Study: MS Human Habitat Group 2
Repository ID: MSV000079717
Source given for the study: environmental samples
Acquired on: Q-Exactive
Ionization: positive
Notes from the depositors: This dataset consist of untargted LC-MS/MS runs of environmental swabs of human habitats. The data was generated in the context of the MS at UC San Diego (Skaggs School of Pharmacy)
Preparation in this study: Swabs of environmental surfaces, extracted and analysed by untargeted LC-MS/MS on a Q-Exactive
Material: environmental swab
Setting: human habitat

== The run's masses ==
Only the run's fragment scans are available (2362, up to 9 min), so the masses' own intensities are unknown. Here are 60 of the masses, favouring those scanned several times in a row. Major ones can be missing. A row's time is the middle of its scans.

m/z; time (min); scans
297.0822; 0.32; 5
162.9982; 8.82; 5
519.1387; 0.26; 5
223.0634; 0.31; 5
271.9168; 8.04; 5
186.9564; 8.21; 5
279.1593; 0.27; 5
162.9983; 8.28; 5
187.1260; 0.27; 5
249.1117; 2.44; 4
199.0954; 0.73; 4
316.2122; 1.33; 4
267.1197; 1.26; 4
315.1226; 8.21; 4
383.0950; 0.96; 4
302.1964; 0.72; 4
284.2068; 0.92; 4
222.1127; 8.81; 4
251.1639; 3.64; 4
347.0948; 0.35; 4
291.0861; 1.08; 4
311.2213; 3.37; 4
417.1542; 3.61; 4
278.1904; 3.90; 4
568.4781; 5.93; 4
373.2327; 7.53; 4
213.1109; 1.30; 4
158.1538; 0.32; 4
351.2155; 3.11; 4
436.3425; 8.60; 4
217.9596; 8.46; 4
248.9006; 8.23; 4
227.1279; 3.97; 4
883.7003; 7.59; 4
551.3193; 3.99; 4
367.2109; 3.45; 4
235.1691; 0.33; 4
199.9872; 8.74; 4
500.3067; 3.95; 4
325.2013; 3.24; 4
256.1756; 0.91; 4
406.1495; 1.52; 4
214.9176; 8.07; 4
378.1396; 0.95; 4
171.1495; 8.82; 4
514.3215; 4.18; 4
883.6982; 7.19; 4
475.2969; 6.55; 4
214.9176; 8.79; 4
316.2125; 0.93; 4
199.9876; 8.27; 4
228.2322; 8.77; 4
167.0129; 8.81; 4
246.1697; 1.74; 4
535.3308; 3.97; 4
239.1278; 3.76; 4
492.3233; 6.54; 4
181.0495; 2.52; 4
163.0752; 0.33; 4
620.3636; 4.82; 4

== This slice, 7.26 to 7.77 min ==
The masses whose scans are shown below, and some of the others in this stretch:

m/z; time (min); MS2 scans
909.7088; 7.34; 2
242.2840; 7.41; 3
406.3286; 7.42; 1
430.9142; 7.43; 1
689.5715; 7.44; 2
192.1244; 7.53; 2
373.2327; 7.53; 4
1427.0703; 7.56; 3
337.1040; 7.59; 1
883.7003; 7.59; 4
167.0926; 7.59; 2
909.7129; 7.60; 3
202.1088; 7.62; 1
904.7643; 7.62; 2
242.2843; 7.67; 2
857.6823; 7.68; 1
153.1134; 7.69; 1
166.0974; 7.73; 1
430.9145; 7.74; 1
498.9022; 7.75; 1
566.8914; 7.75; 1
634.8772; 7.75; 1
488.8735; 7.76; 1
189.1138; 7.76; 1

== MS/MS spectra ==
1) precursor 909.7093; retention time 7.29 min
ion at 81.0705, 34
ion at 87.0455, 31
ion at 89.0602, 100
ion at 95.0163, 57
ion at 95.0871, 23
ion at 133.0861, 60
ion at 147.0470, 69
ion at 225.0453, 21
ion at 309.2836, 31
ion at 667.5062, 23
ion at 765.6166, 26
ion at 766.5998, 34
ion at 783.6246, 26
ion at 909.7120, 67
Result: By mass alone: 133.0861 C6H13O3+, 89.0602 C4H9O2+, 81.0705 C6H9+. Commonly read as 133.0861 (polyethylene glycol unit), 89.0602 (polyethylene glycol unit), though other structures fit. No formula scored well. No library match.

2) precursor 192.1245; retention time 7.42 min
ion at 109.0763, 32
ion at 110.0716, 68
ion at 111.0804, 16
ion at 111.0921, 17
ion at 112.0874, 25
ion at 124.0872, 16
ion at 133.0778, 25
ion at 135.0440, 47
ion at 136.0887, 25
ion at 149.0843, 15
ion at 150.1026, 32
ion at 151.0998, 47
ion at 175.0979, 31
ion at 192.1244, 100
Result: Composition C9H14N5+; not identified further. Another ion of the same compound would help confirm this.

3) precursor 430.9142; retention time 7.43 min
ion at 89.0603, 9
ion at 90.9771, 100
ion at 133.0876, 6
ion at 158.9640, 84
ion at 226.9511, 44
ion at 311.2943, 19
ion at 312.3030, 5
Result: Reads as salt cluster ion.

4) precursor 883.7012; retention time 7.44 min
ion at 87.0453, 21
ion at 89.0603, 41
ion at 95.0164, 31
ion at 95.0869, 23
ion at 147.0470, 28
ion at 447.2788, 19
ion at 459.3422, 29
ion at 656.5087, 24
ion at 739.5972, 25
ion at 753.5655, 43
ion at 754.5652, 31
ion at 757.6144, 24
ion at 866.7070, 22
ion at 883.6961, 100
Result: By mass alone: 89.0603 C4H9O2+. Commonly read as 89.0603 (polyethylene glycol unit), though other structures fit. No formula scored well. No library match.

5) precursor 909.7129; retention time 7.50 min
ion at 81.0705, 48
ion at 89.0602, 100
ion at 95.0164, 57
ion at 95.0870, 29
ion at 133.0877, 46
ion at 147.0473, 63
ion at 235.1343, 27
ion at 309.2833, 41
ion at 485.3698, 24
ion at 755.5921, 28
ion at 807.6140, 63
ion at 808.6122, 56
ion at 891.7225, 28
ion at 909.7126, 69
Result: By mass alone: 89.0602 C4H9O2+, 81.0705 C6H9+. Commonly read as 89.0602 (polyethylene glycol unit), though other structures fit. No formula scored well. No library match.

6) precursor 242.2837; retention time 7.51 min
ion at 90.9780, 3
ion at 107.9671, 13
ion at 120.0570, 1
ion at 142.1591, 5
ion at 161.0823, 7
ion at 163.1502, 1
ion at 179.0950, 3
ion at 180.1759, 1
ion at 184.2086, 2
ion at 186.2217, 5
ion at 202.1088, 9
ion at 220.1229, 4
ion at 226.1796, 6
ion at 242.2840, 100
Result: Composition C16H36N+; not identified further.

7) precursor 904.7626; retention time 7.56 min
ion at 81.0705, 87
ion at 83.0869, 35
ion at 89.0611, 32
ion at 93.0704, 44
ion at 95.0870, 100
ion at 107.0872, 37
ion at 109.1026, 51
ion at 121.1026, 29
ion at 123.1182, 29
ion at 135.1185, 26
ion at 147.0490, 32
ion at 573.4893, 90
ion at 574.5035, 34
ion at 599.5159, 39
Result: By mass alone: 93.0704 C7H9+, 81.0705 C6H9+. No formula scored well. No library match.

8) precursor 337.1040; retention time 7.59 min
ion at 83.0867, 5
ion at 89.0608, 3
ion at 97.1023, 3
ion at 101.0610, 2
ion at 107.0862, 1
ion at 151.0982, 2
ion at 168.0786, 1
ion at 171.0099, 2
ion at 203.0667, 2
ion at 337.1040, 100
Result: Tentative composition C18H18NaO5+. A better scan would help confirm this.

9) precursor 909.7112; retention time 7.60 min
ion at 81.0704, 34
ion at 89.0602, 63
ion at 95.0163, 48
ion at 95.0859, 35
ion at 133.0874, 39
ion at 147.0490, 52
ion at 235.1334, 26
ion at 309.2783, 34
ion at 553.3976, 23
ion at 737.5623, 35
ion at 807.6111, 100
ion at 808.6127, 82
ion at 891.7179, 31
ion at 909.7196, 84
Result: By mass alone: 95.0859 C7H11+, 89.0602 C4H9O2+, 81.0704 C6H9+. Commonly read as 89.0602 (polyethylene glycol unit), though other structures fit. No formula scored well. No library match.

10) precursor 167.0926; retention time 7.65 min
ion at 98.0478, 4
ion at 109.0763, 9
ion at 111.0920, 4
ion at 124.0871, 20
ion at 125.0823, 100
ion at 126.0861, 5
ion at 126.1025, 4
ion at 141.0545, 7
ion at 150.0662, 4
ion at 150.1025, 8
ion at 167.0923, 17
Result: Composition C7H11N4O+; not identified further.
Annotated peaks: m/z 167.0923 C7H11N4O+ (precursor) | m/z 150.0662 C7H8N3O+ (loss of NH3) | m/z 125.0823 C5H9N4+ (loss of C2H2O) | m/z 124.0871 C6H10N3+ (loss of HNCO) | m/z 111.0920 C6H11N2+ (loss of CN2O) | m/z 109.0763 C6H9N2+ (loss of CH2N2O)

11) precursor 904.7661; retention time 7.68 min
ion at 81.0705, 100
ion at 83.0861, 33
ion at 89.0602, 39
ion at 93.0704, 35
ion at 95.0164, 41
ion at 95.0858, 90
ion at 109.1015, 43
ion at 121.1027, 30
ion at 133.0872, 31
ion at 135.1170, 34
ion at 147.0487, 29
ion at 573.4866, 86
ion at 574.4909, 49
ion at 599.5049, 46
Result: By mass alone: 135.1170 C10H15+, 109.1015 C8H13+, 95.0858 C7H11+, 93.0704 C7H9+, 89.0602 C4H9O2+, 83.0861 C6H11+, 81.0705 C6H9+. Commonly read as 89.0602 (polyethylene glycol unit), though other structures fit. No formula scored well. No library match.

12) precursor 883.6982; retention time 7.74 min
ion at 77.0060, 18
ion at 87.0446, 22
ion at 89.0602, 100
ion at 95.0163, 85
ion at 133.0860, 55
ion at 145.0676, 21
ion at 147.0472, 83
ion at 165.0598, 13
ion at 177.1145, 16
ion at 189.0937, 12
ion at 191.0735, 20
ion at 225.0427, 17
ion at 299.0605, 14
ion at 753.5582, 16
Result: By mass alone: 133.0860 C6H13O3+, 89.0602 C4H9O2+, 87.0446 C4H7O2+. Commonly read as 133.0860 (polyethylene glycol unit), 89.0602 (polyethylene glycol unit), though other structures fit. No formula scored well. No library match.

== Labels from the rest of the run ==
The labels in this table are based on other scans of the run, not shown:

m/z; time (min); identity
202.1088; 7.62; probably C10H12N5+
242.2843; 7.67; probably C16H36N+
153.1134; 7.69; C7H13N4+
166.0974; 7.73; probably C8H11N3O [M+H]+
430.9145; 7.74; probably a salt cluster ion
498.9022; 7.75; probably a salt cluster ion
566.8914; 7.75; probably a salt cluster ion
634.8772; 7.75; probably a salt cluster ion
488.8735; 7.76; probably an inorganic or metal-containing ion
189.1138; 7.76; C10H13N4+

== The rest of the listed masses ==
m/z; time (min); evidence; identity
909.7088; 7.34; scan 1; unlabelled
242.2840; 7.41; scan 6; probably C16H36N+
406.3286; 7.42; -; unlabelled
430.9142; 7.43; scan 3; probably a salt cluster ion
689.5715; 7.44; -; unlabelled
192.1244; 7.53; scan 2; probably C9H14N5+
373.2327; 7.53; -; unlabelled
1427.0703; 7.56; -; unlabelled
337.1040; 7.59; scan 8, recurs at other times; tentatively C18H18NaO5+ (perhaps background, or a peak's tail)
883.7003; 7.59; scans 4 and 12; unlabelled
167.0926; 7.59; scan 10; C7H11N4O+
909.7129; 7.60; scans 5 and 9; unlabelled
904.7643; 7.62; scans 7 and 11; unlabelled
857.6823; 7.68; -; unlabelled